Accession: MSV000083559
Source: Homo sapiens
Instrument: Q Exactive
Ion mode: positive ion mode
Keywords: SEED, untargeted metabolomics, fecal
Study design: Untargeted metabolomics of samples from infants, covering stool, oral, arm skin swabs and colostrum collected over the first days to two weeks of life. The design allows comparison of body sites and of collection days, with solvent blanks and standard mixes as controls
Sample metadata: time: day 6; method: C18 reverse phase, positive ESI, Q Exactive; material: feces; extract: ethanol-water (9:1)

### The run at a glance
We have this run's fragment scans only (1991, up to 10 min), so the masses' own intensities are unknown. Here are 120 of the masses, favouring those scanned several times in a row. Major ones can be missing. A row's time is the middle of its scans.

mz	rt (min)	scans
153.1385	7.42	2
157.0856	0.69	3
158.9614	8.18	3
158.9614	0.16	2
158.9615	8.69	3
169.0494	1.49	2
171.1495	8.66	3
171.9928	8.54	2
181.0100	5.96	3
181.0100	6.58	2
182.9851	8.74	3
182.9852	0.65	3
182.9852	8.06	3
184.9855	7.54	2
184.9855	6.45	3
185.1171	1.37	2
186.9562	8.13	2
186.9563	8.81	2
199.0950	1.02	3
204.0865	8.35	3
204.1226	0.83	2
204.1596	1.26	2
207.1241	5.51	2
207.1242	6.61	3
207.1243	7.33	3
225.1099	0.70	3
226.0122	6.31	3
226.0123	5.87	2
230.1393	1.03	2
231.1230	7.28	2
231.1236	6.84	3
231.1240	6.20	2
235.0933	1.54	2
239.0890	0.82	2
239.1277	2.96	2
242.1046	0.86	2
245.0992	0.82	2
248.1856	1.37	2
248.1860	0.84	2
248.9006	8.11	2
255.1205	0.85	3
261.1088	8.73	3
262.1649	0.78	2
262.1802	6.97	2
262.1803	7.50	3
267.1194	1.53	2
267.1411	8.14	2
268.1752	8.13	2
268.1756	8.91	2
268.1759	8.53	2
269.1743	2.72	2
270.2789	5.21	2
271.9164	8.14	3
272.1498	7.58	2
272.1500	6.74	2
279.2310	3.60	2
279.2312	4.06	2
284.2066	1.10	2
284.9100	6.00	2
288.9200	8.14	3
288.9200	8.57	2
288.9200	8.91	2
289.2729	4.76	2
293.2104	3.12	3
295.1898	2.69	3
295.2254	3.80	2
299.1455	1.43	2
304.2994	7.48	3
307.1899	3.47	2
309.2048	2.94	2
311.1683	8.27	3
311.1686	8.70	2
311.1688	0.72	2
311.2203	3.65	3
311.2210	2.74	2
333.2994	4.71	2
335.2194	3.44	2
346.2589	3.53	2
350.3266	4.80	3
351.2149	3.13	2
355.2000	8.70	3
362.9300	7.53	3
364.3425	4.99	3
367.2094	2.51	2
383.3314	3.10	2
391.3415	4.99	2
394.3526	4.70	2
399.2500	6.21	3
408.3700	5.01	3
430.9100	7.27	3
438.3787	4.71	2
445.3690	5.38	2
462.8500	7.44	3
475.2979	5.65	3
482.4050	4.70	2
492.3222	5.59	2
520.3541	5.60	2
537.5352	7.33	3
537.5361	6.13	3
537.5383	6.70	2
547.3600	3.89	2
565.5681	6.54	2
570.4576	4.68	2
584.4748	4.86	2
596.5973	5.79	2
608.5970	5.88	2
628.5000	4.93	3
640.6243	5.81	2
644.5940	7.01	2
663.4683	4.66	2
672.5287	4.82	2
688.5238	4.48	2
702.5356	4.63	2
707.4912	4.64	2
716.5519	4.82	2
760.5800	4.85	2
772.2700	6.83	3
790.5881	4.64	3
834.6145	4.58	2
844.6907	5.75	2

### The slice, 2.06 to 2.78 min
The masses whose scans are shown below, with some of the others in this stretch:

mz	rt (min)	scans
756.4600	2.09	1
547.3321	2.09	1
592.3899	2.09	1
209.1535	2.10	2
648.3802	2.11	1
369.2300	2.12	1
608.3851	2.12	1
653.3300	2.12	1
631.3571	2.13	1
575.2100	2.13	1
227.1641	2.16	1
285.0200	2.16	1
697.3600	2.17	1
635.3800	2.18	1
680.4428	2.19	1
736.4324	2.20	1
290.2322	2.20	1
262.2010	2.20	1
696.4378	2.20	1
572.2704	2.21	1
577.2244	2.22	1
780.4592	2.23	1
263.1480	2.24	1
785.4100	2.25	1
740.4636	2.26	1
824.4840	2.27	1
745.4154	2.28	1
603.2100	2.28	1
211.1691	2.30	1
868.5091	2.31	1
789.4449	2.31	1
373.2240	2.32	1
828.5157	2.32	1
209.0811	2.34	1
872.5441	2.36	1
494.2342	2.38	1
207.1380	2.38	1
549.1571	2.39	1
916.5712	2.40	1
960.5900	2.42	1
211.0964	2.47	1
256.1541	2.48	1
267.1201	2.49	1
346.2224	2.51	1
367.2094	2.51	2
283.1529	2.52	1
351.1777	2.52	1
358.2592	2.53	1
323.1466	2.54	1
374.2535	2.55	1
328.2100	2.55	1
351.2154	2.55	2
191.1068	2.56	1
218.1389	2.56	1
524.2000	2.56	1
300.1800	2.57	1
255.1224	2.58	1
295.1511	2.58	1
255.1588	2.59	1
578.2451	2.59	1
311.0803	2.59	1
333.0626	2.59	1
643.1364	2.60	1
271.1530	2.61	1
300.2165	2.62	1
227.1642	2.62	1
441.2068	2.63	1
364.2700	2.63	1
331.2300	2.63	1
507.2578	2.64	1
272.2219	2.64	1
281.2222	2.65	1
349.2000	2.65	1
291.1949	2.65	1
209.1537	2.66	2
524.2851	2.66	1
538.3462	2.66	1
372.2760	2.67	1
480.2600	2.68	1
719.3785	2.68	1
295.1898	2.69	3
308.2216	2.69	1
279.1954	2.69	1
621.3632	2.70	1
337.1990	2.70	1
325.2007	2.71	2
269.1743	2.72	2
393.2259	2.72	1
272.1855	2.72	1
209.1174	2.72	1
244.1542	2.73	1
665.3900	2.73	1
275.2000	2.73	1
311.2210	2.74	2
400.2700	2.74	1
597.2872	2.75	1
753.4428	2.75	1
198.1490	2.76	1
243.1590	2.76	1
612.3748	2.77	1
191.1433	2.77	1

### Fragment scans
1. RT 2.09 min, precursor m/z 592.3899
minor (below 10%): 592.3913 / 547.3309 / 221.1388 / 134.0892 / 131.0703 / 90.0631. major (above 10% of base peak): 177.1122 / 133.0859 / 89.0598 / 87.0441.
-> Likely formula C26H54O13 ([M+NH4]+, ion C26H58NO13+). Confidence 0.77. Class: Organooxygen compounds.
Candidates for C26H54O13 [M+NH4]+, with the chance of each:
  CCOCCOCCOCCOCCOCCOCCOCCOCCOCCOCCOCCOCCO 43%
  OCCOCCOCCOCCOCCOCCCCOCCOCCOCCOCCOCCOCCO 5%
  something else 52%
Fragment ions:
  87.0441: C4H7O2+
  89.0598: C4H9O2+
  131.0703: C6H11O3+
  133.0859: C6H13O3+
  177.1122: C8H17O4+
  592.3913: precursor

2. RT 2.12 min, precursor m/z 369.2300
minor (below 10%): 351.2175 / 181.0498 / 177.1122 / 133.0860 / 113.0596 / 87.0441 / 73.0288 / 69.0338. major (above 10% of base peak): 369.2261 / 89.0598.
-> Low-mass fragments fit 89.0598 C4H9O2+, 87.0441 C4H7O2+, 73.0288 C3H5O2+, 69.0338 C4H5O+. Possible markers: 89.0598 (polyethylene glycol unit). Tentative formulas, best first: C17H37O6S+, score 0.10. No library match.

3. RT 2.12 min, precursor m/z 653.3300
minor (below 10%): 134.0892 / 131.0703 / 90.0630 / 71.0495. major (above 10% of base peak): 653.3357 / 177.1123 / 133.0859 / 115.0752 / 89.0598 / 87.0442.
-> Low-mass fragments fit 89.0598 C4H9O2+, 87.0442 C4H7O2+. Possible markers: 89.0598 (polyethylene glycol unit). Formula: undetermined. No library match.

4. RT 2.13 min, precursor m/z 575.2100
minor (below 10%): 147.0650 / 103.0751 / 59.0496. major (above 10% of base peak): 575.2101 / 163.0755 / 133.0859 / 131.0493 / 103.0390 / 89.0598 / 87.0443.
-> Tentatively Lyoniside, COc1cc(C2c3c(cc(OC)c(O)c3OC)CC(CO)C2COC2OCC(O)C(O)C2O)cc(OC)c1O or a related isomer (C27H36O12, [M+Na]+). Confidence 0.57.
Candidates for C27H36O12 [M+Na]+, with the chance of each:
  Lyoniside, COc1cc(C2c3c(cc(OC)c(O)c3OC)CC(CO)C2COC2OCC(O)C(O)C2O)cc(OC)c1O 33%
  something else 67%
Fragment ions:
  59.0496: C3H7O+
  87.0443: C4H7O2+
  89.0598: C4H9O2+
  103.0390: C4H7O3+
  103.0751: C5H11O2+
  131.0493: C9H7O+
  133.0859: C6H13O3+
  147.0650: C6H11O4+
  163.0755: C10H11O2+
  575.2101: precursor

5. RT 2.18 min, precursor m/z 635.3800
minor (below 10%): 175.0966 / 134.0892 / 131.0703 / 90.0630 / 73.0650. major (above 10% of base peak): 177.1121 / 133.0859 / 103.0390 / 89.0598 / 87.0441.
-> [M+H]+ of C28H58O15, probably HO-PEG14-OH, OCCOCCOCCOCCOCCOCCOCCOCCOCCOCCOCCOCCOCCOCCO. Confidence 0.83. Class: Organooxygen compounds.
Candidates for C28H58O15 [M+H]+, with the chance of each:
  HO-PEG14-OH, OCCOCCOCCOCCOCCOCCOCCOCCOCCOCCOCCOCCOCCOCCO 83%
  something else 17%
Fragment ions:
  87.0441: C4H7O2+
  89.0598: C4H9O2+
  103.0390: C4H7O3+
  131.0703: C6H11O3+
  133.0859: C6H13O3+
  177.1121: C8H17O4+

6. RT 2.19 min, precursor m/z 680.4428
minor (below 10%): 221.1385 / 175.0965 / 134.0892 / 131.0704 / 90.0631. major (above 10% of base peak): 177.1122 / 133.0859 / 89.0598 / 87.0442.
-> Likely formula C30H62O15 ([M+NH4]+, ion C30H66NO15+). Confidence 0.87. Class: Organooxygen compounds.
Candidates for C30H62O15 [M+NH4]+, with the chance of each:
  CCOCCOCCOCCOCCOCCOCCOCCOCCOCCOCCOCCOCCOCCOCCO 43%
  OCCOCCOCCOCCOCCOCCOCCCCOCCOCCOCCOCCOCCOCCOCCO 17%
  something else 40%
Fragment ions:
  87.0442: C4H7O2+
  89.0598: C4H9O2+
  131.0704: C6H11O3+
  133.0859: C6H13O3+
  177.1122: C8H17O4+

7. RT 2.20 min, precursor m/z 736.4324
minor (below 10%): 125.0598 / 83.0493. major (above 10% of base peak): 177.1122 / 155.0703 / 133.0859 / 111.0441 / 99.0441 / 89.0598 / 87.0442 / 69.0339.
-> Likely formula C32H62O17 ([M+NH4]+, ion C32H66NO17+). Confidence 0.88.
Candidates for C32H62O17 [M+NH4]+, with the chance of each:
  OCCOCCOCCOCCOCCOCCOCCOC1COC2C(OCCOCCOCCOCCOCCOCCO)COC12 (in silico) 12%
  something else 88%
Fragment ions:
  69.0339: C4H5O+
  83.0493: C5H7O+
  87.0442: C4H7O2+
  89.0598: C4H9O2+
  99.0441: C5H7O2+
  111.0441: C6H7O2+
  125.0598: C7H9O2+
  133.0859: C6H13O3+
  155.0703: C8H11O3+
  177.1122: C8H17O4+

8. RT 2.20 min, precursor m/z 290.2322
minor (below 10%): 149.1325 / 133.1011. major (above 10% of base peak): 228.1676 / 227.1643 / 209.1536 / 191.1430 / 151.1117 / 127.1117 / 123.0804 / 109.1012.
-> Likely formula C15H28O4 ([M+NH4]+, ion C15H32NO4+). Confidence 0.85.
Fragment ions:
  109.1012: C8H13+
  123.0804: C8H11O+
  127.1117: C8H15O+
  133.1011: C10H13+
  149.1325: C11H17+
  151.1117: C10H15O+
  191.1430: C13H19O+
  209.1536: C13H21O2+
  227.1643: C13H23O3+

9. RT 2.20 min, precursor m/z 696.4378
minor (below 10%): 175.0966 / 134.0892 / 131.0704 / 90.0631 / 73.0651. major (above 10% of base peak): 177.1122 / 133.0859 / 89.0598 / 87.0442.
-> [M+NH4]+ of C30H62O16, probably HO-PEG15-OH, OCCOCCOCCOCCOCCOCCOCCOCCOCCOCCOCCOCCOCCOCCOCCO. Confidence 0.89.
Candidates for C30H62O16 [M+NH4]+, with the chance of each:
  HO-PEG15-OH, OCCOCCOCCOCCOCCOCCOCCOCCOCCOCCOCCOCCOCCOCCOCCO 89%
  something else 11%
Fragment ions:
  87.0442: C4H7O2+
  89.0598: C4H9O2+
  131.0704: C6H11O3+
  133.0859: C6H13O3+
  177.1122: C8H17O4+

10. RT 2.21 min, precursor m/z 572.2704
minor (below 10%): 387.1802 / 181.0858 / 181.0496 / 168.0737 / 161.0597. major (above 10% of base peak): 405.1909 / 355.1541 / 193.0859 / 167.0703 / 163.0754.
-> Tentatively Ssioriside, COc1cc(CC(CO)C(COC2OCC(O)C(O)C2O)Cc2cc(OC)c(O)c(OC)c2)cc(OC)c1O or a related isomer (C27H38O12, [M+NH4]+). Confidence 0.69. Class: Lignan glycosides.
Fragment ions:
  161.0597: C10H9O2+
  163.0754: C10H11O2+
  167.0703: C9H11O3+
  181.0496: C9H9O4+
  181.0858: C10H13O3+
  193.0859: C11H13O3+
  405.1909: C22H29O7+

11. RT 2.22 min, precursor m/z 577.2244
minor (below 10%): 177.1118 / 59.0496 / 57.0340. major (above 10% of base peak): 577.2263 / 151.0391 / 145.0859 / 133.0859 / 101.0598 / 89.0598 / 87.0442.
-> Comes out with scan 10, and the two masses fit one molecule, C27H38O12, as [M+NH4]+ there and [M+Na]+ here. So this ion is probably C27H38NaO12+.
Fragment ions:
  57.0340: C3H5O+
  59.0496: C3H7O+
  87.0442: C4H7O2+
  89.0598: C4H9O2+
  101.0598: C5H9O2+
  133.0859: C6H13O3+
  145.0859: C7H13O3+
  151.0391: C8H7O3+
  177.1118: C8H17O4+
  577.2263: precursor

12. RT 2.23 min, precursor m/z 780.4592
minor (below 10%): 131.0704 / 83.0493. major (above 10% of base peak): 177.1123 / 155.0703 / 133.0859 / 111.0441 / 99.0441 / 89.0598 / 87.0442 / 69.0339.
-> Low-mass fragments fit 89.0598 C4H9O2+, 87.0442 C4H7O2+, 69.0339 C4H5O+. Possible markers: 89.0598 (polyethylene glycol unit). Formula: undetermined. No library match.

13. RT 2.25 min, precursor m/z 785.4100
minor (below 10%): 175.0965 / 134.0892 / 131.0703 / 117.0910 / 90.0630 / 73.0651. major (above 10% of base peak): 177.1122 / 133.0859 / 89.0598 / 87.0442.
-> Low-mass fragments fit 89.0598 C4H9O2+, 87.0442 C4H7O2+. Possible markers: 89.0598 (polyethylene glycol unit). Formula: undetermined. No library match.

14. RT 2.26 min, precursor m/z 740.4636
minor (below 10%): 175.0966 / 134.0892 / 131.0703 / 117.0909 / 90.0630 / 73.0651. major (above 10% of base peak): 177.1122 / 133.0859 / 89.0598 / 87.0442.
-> [M+NH4]+ of C32H66O17, probably HO-PEG16-OH, OCCOCCOCCOCCOCCOCCOCCOCCOCCOCCOCCOCCOCCOCCOCCOCCO. Confidence 0.84.
Candidates for C32H66O17 [M+NH4]+, with the chance of each:
  HO-PEG16-OH, OCCOCCOCCOCCOCCOCCOCCOCCOCCOCCOCCOCCOCCOCCOCCOCCO 84%
  something else 16%
Fragment ions:
  87.0442: C4H7O2+
  89.0598: C4H9O2+
  131.0703: C6H11O3+
  133.0859: C6H13O3+
  177.1122: C8H17O4+

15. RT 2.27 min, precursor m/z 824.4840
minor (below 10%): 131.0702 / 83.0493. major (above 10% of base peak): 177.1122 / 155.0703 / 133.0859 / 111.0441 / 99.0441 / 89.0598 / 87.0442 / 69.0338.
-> Ion formula probably C36H74NO19+. Confidence 0.59.
Candidates for C36H70O19 [M+NH4]+, with the chance of each:
  OCCOCCOCCOCCOCCOCCOCCOCCOC1COC2C(OCCOCCOCCOCCOCCOCCOCCO)COC12 (in silico) 9%
  OCCOCCOCCOCCOCCOCCOCCOCCOCCOC1COC2C(OCCOCCOCCOCCOCCOCCO)COC12 (in silico) 3%
  something else 88%
Fragment ions:
  69.0338: C4H5O+
  83.0493: C5H7O+
  87.0442: C4H7O2+
  89.0598: C4H9O2+
  99.0441: C5H7O2+
  111.0441: C6H7O2+
  131.0702: C6H11O3+
  133.0859: C6H13O3+
  155.0703: C8H11O3+
  177.1122: C8H17O4+

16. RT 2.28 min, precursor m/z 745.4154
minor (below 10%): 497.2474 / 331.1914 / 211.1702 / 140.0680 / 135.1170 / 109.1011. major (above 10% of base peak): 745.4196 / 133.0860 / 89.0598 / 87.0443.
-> Comes out with scan 14, and together they fit one molecule, C32H66O17, as [M+NH4]+ there and [M+Na]+ here. Tentatively HO-PEG16-OH, OCCOCCOCCOCCOCCOCCOCCOCCOCCOCCOCCOCCOCCOCCOCCOCCO (C32H66O17, [M+Na]+). Confidence 0.58.
Candidates for C32H66O17 [M+Na]+, with the chance of each:
  HO-PEG16-OH, OCCOCCOCCOCCOCCOCCOCCOCCOCCOCCOCCOCCOCCOCCOCCOCCO 58%
  CCOC(O)COCCOCCOCCOCCOCCOCCOCCOCCOCCOCCOCCOCCOCCOCCO 5%
  something else 37%
Fragment ions:
  87.0443: C4H7O2+
  89.0598: C4H9O2+
  109.1011: C8H13+
  133.0860: C6H13O3+
  135.1170: C10H15+
  211.1702: C13H23O2+
  331.1914: C20H27O4+
  745.4196: precursor

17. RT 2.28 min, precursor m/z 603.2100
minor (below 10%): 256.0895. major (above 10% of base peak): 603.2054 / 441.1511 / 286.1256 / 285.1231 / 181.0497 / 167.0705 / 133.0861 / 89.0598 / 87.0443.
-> Low-mass fragments fit 89.0598 C4H9O2+, 87.0443 C4H7O2+. Possible markers: 89.0598 (polyethylene glycol unit). Formula: undetermined. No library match.

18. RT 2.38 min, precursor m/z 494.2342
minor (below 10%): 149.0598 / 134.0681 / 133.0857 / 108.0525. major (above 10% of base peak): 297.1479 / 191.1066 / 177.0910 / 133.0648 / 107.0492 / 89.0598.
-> [M+NH4]+ of C25H32O9; probably O=C(CCc1ccc(O)cc1)CC(CCc1ccc(O)cc1)OC1OC(CO)C(O)C(O)C1O or a near isomer. Confidence 0.78. Class: Diarylheptanoids.
Fragment ions:
  89.0598: C4H9O2+
  107.0492: C7H7O+
  133.0648: C9H9O+
  133.0857: C6H13O3+
  149.0598: C9H9O2+
  177.0910: C11H13O2+
  191.1066: C12H15O2+
  297.1479: C19H21O3+

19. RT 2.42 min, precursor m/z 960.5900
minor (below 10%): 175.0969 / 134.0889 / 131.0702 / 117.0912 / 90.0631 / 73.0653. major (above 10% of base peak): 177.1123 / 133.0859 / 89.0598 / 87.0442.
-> [M+NH4]+ of C42H86O22, probably OCCOCCOCCOCCOCCOCCOCCOCCOCCOCCOCCOCCOCCOCCOCCOCCOCCOCCOCCOCCOCCO. Confidence 0.77.
Candidates for C42H86O22 [M+NH4]+, with the chance of each:
  OCCOCCOCCOCCOCCOCCOCCOCCOCCOCCOCCOCCOCCOCCOCCOCCOCCOCCOCCOCCOCCO 77%
  something else 23%
Fragment ions:
  87.0442: C4H7O2+
  89.0598: C4H9O2+
  131.0702: C6H11O3+
  133.0859: C6H13O3+
  177.1123: C8H17O4+

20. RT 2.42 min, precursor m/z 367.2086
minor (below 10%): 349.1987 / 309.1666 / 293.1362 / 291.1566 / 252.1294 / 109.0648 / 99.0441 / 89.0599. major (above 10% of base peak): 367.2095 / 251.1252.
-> Reads as magnesium adduct ion (MgC16H36O5Cl+). Confidence 0.67.

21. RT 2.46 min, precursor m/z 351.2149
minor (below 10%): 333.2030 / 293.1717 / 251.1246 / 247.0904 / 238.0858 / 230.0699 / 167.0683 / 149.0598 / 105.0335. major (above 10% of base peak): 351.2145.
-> Ion formula probably C18H32NaO5+. Confidence 0.56.
Fragment ions:
  105.0335: C7H5O+
  149.0598: C9H9O2+
  167.0683: C7H12NaO3+
  251.1246: C12H20NaO4+
  293.1717: C15H26NaO4+ (C3H6O lost)
  333.2030: C18H30NaO4+ (H2O lost)
  351.2145: precursor

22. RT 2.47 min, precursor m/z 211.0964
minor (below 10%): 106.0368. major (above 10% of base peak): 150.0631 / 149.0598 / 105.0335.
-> Tentatively 2-(2-Hydroxyethoxy)ethyl benzoate, O=C(OCCOCCO)c1ccccc1 or a related isomer (C11H14O4, [M+H]+). Confidence 0.52. Class: Benzene and substituted derivatives.
Candidates for C11H14O4 [M+H]+, with the chance of each:
  2-(2-Hydroxyethoxy)ethyl benzoate, O=C(OCCOCCO)c1ccccc1 44%
  something else 56%
Fragment ions:
  105.0335: C7H5O+
  149.0598: C9H9O2+ (C2H6O2 lost)

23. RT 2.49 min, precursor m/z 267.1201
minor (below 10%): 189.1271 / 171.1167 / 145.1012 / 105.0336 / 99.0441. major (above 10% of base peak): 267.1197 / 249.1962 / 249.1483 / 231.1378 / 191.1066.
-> Ion formula probably C12H20NaO5+. Confidence 0.56.
Fragment ions:
  99.0441: C5H7O2+
  105.0336: C7H5O+
  145.1012: C11H13+
  191.1066: C12H15O2+
  267.1197: precursor

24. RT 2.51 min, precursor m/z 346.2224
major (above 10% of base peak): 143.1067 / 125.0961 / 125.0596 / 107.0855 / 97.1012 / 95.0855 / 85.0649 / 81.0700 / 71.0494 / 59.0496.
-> Likely formula C17H28O6 ([M+NH4]+, ion C17H32NO6+). Confidence 0.85.
Fragment ions:
  59.0496: C3H7O+
  71.0494: C4H7O+
  81.0700: C6H9+
  85.0649: C5H9O+
  95.0855: C7H11+
  97.1012: C7H13+
  107.0855: C8H11+
  125.0596: C7H9O2+
  125.0961: C8H13O+
  143.1067: C8H15O2+

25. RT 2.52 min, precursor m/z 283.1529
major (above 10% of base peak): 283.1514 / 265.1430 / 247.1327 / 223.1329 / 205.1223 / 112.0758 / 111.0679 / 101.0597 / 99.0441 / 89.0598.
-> Neutral losses: H2O to 265.1430, 2 H2O to 247.1327, C2H4O2 to 223.1329. Low-mass fragments fit 89.0598 C4H9O2+. Possible markers: 89.0598 (polyethylene glycol unit). Formula: undetermined. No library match.

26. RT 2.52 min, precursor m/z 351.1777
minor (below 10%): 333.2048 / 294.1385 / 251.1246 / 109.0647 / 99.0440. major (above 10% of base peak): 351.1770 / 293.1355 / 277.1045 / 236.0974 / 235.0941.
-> Comes out with scan 24, and together they fit one molecule, C17H28O6, as [M+NH4]+ there and [M+Na]+ here. The ion is then C17H28NaO6+.
Fragment ions:
  109.0647: C7H9O+
  235.0941: C11H16NaO4+
  277.1045: C13H18NaO5+ (C4H10O lost)
  293.1355: C14H22NaO5+ (C3H6O lost)
  351.1770: precursor

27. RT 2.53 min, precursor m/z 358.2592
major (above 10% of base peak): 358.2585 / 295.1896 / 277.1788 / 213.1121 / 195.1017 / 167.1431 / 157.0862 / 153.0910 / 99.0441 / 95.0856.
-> Likely formula C19H32O5 ([M+NH4]+, ion C19H36NO5+). Confidence 0.74.
Fragment ions:
  95.0856: C7H11+
  99.0441: C5H7O2+
  153.0910: C9H13O2+
  157.0862: C8H13O3+
  167.1431: C11H19O+
  195.1017: C11H15O3+
  213.1121: C11H17O4+
  277.1788: C17H25O3+
  295.1896: C17H27O4+
  358.2585: precursor

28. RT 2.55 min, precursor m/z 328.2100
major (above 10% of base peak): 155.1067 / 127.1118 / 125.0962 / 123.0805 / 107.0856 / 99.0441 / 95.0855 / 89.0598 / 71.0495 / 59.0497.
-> Ion formula probably C17H30NO5+. This scan alone may not settle the call. Confidence 0.83.
Fragment ions:
  59.0497: C3H7O+
  71.0495: C4H7O+
  95.0855: C7H11+
  99.0441: C5H7O2+
  107.0856: C8H11+
  123.0805: C8H11O+
  125.0962: C8H13O+
  127.1118: C8H15O+
  155.1067: C9H15O2+

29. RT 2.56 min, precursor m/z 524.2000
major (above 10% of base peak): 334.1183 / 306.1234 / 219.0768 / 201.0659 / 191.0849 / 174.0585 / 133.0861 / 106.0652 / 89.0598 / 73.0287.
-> Likely formula C26H29N5O5S ([M+H]+, ion C26H30N5O5S+). Confidence 0.72.
Fragment ions:
  73.0287: C3H5O2+
  106.0652: C7H8N+
  174.0585: C7H12NO2S+
  219.0768: C11H11N2O3+

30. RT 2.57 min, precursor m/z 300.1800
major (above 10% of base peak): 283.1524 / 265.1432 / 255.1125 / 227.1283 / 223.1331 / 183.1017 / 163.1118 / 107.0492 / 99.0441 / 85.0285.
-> Level 3: CAR 8:2;O | C15H25NO5 | [M+H]+. The places of the oxygens and of any double bond are not determined.
Fragment ions:
  85.0285: C4H5O2+
  99.0441: C5H7O2+
  107.0492: C7H7O+
  163.1118: C11H15O+
  183.1017: C10H15O3+
  223.1331: C13H19O3+ (C2H7NO2 lost)
  227.1283: C12H19O4+ (C3H7NO lost)
  265.1432: C15H21O4+ (H2O + NH3 lost)
  283.1524: C15H23O5+ (NH3 lost)

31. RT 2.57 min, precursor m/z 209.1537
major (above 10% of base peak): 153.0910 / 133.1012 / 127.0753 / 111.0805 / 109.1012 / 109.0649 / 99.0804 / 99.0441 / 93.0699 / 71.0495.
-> Likely formula C13H20O2 ([M+H]+, ion C13H21O2+). Confidence 0.82.
Fragment ions:
  71.0495: C4H7O+
  93.0699: C7H9+
  99.0441: C5H7O2+
  99.0804: C6H11O+
  109.0649: C7H9O+
  109.1012: C8H13+
  111.0805: C7H11O+ (C6H10O lost)
  127.0753: C7H11O2+ (C6H10 lost)
  133.1012: C10H13+ (C3H8O2 lost)
  153.0910: C9H13O2+ (C4H8 lost)

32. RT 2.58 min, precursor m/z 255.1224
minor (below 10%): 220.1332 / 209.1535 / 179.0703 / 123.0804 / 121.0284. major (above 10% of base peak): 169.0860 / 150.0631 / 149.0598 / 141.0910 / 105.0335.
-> Tentatively 2-[2-(2-hydroxyethoxy)ethoxy]ethyl benzoate, O=C(OCCOCCOCCO)c1ccccc1 (C13H18O5, [M+H]+). Confidence 0.61. Class: Benzene and substituted derivatives.
Candidates for C13H18O5 [M+H]+, with the chance of each:
  2-[2-(2-hydroxyethoxy)ethoxy]ethyl benzoate, O=C(OCCOCCOCCO)c1ccccc1 61%
  something else 39%
Fragment ions:
  105.0335: C7H5O+
  121.0284: C7H5O2+
  123.0804: C8H11O+
  141.0910: C8H13O2+
  149.0598: C9H9O2+
  169.0860: C9H13O3+ (C4H6O2 lost)
  179.0703: C10H11O3+ (C3H8O2 lost)

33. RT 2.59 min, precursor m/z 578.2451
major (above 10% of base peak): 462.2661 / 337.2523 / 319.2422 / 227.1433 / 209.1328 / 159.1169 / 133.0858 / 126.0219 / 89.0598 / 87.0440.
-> Ion formula probably C26H44NO9S2+. Confidence 0.77. Class: Steroids and steroid derivatives.
Fragment ions:
  87.0440: C4H7O2+
  89.0598: C4H9O2+
  126.0219: C2H8NO3S+
  133.0858: C6H13O3+
  159.1169: C12H15+
  209.1328: C16H17+
  227.1433: C16H19O+
  319.2422: C24H31+
  337.2523: C24H33O+

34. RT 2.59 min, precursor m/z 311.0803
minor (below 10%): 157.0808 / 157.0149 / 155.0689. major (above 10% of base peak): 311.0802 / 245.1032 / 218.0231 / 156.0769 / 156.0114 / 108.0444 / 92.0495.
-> Level 2: Sulfadimethoxine | C12H14N4O4S | [M+H]+ | COc1cc(NS(=O)(=O)c2ccc(N)cc2)nc(OC)n1 Ambiguous: Sulfadoxine (COc1ncnc(NS(=O)(=O)c2ccc(N)cc2)c1OC) fits too. Class: Benzenoids > Benzene and substituted derivatives.
Fragment ions:
  92.0495: C6H6N+
  108.0444: C6H6NO+
  156.0114: C6H6NO2S+
  156.0769: C6H10N3O2+
  218.0231: C6H8N3O4S+ (C6H7N lost)
  245.1032: C12H13N4O2+ (H2O2S lost)
  311.0802: precursor

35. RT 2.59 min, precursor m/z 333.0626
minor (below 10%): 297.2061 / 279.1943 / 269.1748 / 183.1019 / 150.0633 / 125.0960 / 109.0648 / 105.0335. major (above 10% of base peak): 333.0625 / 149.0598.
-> Comes out with scan 34, and together they fit one molecule, C12H14N4O4S, as [M+H]+ there and [M+Na]+ here. Tentatively Sulfadimethoxine, COc1cc(NS(=O)(=O)c2ccc(N)cc2)nc(OC)n1 (C12H14N4O4S, [M+Na]+). This ion alone may not settle the call. Confidence 0.55.
Fragment ions:
  105.0335: C7H5O+
  109.0648: C7H9O+
  125.0960: C8H13O+
  149.0598: C9H9O2+
  183.1019: C11H14NNa+•
  333.0625: precursor

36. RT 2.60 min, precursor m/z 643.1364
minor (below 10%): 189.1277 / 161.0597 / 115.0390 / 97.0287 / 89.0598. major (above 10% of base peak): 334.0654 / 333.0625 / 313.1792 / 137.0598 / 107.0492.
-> Comes out with scan 34, and the two masses fit one molecule, C12H14N4O4S, as [M+H]+ there and [2M+Na]+ here. Without that clue: Low-mass fragments fit 115.0390 C5H7O3+, 97.0287 C5H5O2+, 89.0598 C4H9O2+. Formula: undetermined. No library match.

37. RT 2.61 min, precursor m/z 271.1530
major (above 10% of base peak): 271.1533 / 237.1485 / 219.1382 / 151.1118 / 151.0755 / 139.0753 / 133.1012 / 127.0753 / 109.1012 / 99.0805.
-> Ion formula probably C14H23O5+. This scan alone may not settle the call. Confidence 0.69.
Fragment ions:
  99.0805: C6H11O+
  109.1012: C8H13+
  127.0753: C7H11O2+
  133.1012: C10H13+
  139.0753: C8H11O2+
  151.0755: C9H11O2+
  151.1118: C10H15O+
  271.1533: precursor

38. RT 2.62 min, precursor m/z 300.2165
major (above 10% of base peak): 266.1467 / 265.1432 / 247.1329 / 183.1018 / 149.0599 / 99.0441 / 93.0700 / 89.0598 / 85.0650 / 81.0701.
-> Likely formula C16H26O4 ([M+NH4]+, ion C16H30NO4+). Confidence 0.86.
Fragment ions:
  81.0701: C6H9+
  85.0650: C5H9O+
  93.0700: C7H9+
  99.0441: C5H7O2+
  149.0599: C9H9O2+
  183.1018: C10H15O3+

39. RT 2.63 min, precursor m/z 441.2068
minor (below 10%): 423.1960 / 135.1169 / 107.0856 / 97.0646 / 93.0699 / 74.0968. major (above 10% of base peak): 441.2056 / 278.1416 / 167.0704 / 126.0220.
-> Ion formula probably C24H34NaO4S+. This ion alone may not settle the call.

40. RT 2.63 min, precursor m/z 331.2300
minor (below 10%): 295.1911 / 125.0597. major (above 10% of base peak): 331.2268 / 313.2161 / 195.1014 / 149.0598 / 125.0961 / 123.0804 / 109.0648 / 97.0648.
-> Tentative formulas, best first: C18H35O3S+, score 0.36. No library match.

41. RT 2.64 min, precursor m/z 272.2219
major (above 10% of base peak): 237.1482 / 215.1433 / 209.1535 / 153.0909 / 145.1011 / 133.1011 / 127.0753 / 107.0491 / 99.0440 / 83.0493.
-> Likely formula C15H26O3 ([M+NH4]+, ion C15H30NO3+). Confidence 0.81.
Fragment ions:
  83.0493: C5H7O+
  99.0440: C5H7O2+
  107.0491: C7H7O+
  127.0753: C7H11O2+
  133.1011: C10H13+
  145.1011: C11H13+
  209.1535: C13H21O2+

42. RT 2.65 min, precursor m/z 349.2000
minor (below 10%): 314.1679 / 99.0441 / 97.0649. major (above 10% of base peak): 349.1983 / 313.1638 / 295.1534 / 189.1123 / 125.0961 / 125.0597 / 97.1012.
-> Ion formula probably C18H30NaO5+. This ion alone may not settle the call. Confidence 0.53.
Fragment ions:
  97.0649: C6H9O+
  97.1012: C7H13+
  99.0441: C5H7O2+
  125.0597: C7H9O2+
  125.0961: C8H13O+
  189.1123: C9H17O4+
  349.1983: precursor

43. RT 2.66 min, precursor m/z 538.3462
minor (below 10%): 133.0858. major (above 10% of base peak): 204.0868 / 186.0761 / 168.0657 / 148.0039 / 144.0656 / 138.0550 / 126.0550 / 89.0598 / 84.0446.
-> Low-mass fragments fit 144.0656 C6H10NO3+, 89.0598 C4H9O2+, 84.0446 C4H6NO+. Formula: undetermined. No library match.

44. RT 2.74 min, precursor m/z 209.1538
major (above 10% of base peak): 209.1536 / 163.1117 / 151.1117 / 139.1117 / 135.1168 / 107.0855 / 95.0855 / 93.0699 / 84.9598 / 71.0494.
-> Likely formula C13H20O2 ([M+H]+, ion C13H21O2+). Confidence 0.85.
Candidates for C13H20O2 [M+H]+, with the chance of each:
  CC(=O)C=CC12OC1(C)CCCC2(C)C 9%
  3-Hydroxy-7,8-dihydro-.beta.-ionol, CC1=CC(O)CC(C)(C)C1C#CC(C)O 3%
  something else 88%
Fragment ions:
  71.0494: C4H7O+
  93.0699: C7H9+
  95.0855: C7H11+
  107.0855: C8H11+
  135.1168: C10H15+ (C3H6O2 lost)
  139.1117: C9H15O+ (C4H6O lost)
  151.1117: C10H15O+ (C3H6O lost)
  163.1117: C11H15O+ (C2H6O lost)
  209.1536: precursor

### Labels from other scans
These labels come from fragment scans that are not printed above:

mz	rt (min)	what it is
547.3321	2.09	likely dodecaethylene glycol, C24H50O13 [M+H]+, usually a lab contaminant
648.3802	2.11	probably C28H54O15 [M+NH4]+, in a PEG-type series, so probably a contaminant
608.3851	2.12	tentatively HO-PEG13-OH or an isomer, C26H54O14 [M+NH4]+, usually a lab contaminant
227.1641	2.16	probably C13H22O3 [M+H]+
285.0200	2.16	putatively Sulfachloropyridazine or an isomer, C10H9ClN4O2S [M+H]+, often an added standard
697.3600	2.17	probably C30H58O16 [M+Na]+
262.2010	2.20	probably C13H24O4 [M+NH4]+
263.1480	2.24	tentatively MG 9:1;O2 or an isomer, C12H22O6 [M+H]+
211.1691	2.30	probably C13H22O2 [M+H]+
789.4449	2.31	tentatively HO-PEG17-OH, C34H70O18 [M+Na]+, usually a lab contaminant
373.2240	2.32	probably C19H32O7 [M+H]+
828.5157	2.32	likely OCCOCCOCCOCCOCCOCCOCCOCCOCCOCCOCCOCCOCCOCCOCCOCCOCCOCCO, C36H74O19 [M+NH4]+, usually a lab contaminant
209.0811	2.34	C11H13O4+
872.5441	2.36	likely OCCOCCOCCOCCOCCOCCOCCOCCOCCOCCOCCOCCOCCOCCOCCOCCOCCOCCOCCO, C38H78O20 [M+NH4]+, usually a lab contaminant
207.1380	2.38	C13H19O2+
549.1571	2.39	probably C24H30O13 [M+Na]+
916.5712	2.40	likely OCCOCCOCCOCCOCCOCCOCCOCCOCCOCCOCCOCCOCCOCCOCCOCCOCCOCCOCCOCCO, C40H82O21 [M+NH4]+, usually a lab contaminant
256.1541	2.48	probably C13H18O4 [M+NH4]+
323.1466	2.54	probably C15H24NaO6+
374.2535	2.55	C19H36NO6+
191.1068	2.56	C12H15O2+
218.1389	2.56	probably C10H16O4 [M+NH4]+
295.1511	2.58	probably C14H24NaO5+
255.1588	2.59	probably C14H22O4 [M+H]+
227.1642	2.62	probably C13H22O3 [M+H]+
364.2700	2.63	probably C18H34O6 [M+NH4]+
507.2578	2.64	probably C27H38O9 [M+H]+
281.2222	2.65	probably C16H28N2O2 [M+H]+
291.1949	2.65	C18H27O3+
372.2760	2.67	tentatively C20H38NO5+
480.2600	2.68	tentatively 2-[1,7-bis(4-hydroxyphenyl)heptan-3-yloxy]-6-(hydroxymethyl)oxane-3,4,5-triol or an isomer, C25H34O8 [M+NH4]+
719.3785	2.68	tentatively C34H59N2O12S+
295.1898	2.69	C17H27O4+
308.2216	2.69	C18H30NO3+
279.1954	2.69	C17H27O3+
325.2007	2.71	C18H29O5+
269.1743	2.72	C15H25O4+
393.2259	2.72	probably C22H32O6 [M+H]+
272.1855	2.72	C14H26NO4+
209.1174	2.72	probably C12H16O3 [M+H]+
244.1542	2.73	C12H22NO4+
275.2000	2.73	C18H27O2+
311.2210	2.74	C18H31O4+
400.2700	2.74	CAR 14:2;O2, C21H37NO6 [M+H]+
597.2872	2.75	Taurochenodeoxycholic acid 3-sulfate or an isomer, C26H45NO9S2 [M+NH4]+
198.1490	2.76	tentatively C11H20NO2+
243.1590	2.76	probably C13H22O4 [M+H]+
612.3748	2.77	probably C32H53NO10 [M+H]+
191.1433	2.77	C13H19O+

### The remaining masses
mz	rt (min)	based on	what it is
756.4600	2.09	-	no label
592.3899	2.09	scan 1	probably C26H54O13 [M+NH4]+, in a PEG-type series, so probably a contaminant
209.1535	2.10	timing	probably [M+H-H2O]+ of the molecule that gives 227.1641 (C13H22O3)
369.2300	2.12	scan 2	no label
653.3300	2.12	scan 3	no label
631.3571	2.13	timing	probably [M+H]+ of the molecule that gives 648.3802 (C28H54O15), in a PEG-type series, so probably a contaminant
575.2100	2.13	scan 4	tentatively Lyoniside or an isomer, C27H36O12 [M+Na]+
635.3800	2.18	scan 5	likely HO-PEG14-OH, C28H58O15 [M+H]+, usually a lab contaminant
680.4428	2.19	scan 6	probably C30H62O15 [M+NH4]+, in a PEG-type series, so probably a contaminant
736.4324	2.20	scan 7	probably C32H62O17 [M+NH4]+, in a PEG-type series, so probably a contaminant
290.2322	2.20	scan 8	probably C15H28O4 [M+NH4]+
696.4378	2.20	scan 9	likely HO-PEG15-OH, C30H62O16 [M+NH4]+, usually a lab contaminant
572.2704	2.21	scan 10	tentatively Ssioriside or an isomer, C27H38O12 [M+NH4]+
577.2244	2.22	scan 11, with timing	probably [M+Na]+ of the molecule that gives 572.2704 (tentatively Ssioriside or an isomer)
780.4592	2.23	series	probably a PEG-type polymer or detergent, one of a series with steps of C2H4O
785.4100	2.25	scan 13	no label
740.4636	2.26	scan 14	likely HO-PEG16-OH, C32H66O17 [M+NH4]+, usually a lab contaminant
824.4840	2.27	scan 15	tentatively C36H74NO19+, in a PEG-type series, so probably a contaminant
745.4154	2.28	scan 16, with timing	probably [M+Na]+ of the molecule that gives 740.4636 (likely HO-PEG16-OH), usually a lab contaminant
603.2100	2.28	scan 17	no label
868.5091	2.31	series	probably a PEG-type polymer or detergent, one of a series with steps of C2H4O
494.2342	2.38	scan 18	likely O=C(CCc1ccc(O)cc1)CC(CCc1ccc(O)cc1)OC1OC(CO)C(O)C(O)C1O or an isomer, C25H32O9 [M+NH4]+
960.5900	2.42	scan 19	likely OCCOCCOCCOCCOCCOCCOCCOCCOCCOCCOCCOCCOCCOCCOCCOCCOCCOCCOCCOCCOCCO, C42H86O22 [M+NH4]+, usually a lab contaminant
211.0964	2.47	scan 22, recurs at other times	tentatively 2-(2-Hydroxyethoxy)ethyl benzoate or an isomer, C11H14O4 [M+H]+, usually a lab contaminant (perhaps background, or a peak's tail)
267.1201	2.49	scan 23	tentatively C12H20NaO5+
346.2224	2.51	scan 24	probably C17H28O6 [M+NH4]+
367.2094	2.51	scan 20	probably a magnesium adduct ion
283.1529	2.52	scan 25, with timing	probably [M+H-NH3]+ of the molecule that gives 300.1800 (CAR 8:2;O)
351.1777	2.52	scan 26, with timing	probably [M+Na]+ of the molecule that gives 346.2224 (C17H28O6)
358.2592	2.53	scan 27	probably C19H32O5 [M+NH4]+
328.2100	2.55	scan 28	tentatively C17H30NO5+
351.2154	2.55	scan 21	tentatively C18H32NaO5+
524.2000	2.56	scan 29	probably C26H29N5O5S [M+H]+
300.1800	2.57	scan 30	CAR 8:2;O, C15H25NO5 [M+H]+
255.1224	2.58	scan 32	tentatively 2-[2-(2-hydroxyethoxy)ethoxy]ethyl benzoate, C13H18O5 [M+H]+, usually a lab contaminant
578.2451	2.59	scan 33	tentatively C26H44NO9S2+
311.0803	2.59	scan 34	putatively Sulfadimethoxine or an isomer, C12H14N4O4S [M+H]+, often an added standard
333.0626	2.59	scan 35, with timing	probably [M+Na]+ of the molecule that gives 311.0803 (putatively Sulfadimethoxine or an isomer), often an added standard
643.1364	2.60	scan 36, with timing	probably [2M+Na]+ of the molecule that gives 311.0803 (putatively Sulfadimethoxine or an isomer), often an added standard
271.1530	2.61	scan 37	tentatively C14H23O5+
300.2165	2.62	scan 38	probably C16H26O4 [M+NH4]+
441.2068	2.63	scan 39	tentatively C24H34NaO4S+
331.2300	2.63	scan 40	no label
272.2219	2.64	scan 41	probably C15H26O3 [M+NH4]+
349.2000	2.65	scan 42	tentatively C18H30NaO5+
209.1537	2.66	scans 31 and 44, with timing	probably [M+H-H2O]+ of the molecule that gives 227.1642 (C13H22O3)
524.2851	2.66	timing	probably [M+NH4]+ of the molecule that gives 507.2578 (C27H38O9)
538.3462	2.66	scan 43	no label
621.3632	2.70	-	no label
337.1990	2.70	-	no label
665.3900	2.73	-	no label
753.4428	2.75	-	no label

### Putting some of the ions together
- At 2.11 min, 2 masses probably come from one molecule, C28H54O15, in a PEG-type series, so probably a contaminant: 648.3802 [M+NH4]+ and 631.3571 [M+H]+.
- At 2.16 min, 2 masses probably come from one molecule, C13H22O3: 227.1641 [M+H]+ and 209.1535 [M+H-H2O]+.
- At 2.21 min, 2 masses probably come from one molecule, tentatively Ssioriside or an isomer (C27H38O12): 572.2704 [M+NH4]+ and 577.2244 [M+Na]+.
- At 2.26 min, 2 masses probably come from one molecule, likely HO-PEG16-OH (C32H66O17), usually a lab contaminant: 740.4636 [M+NH4]+ and 745.4154 [M+Na]+.
- At 2.51 min, 2 masses probably come from one molecule, C17H28O6: 346.2224 [M+NH4]+ and 351.1777 [M+Na]+.
- At 2.57 min, 2 masses probably come from one molecule, CAR 8:2;O (C15H25NO5): 300.1800 [M+H]+ and 283.1529 [M+H-NH3]+.
- At 2.59 min, 3 masses probably come from one molecule, putatively Sulfadimethoxine or an isomer (C12H14N4O4S), often an added standard: 311.0803 [M+H]+, 333.0626 [M+Na]+ and 643.1364 [2M+Na]+.
- At 2.62 min, 2 masses probably come from one molecule, C13H22O3: 227.1642 [M+H]+ and 209.1537 [M+H-H2O]+.
- At 2.64 min, 2 masses probably come from one molecule, C27H38O9: 507.2578 [M+H]+ and 524.2851 [M+NH4]+.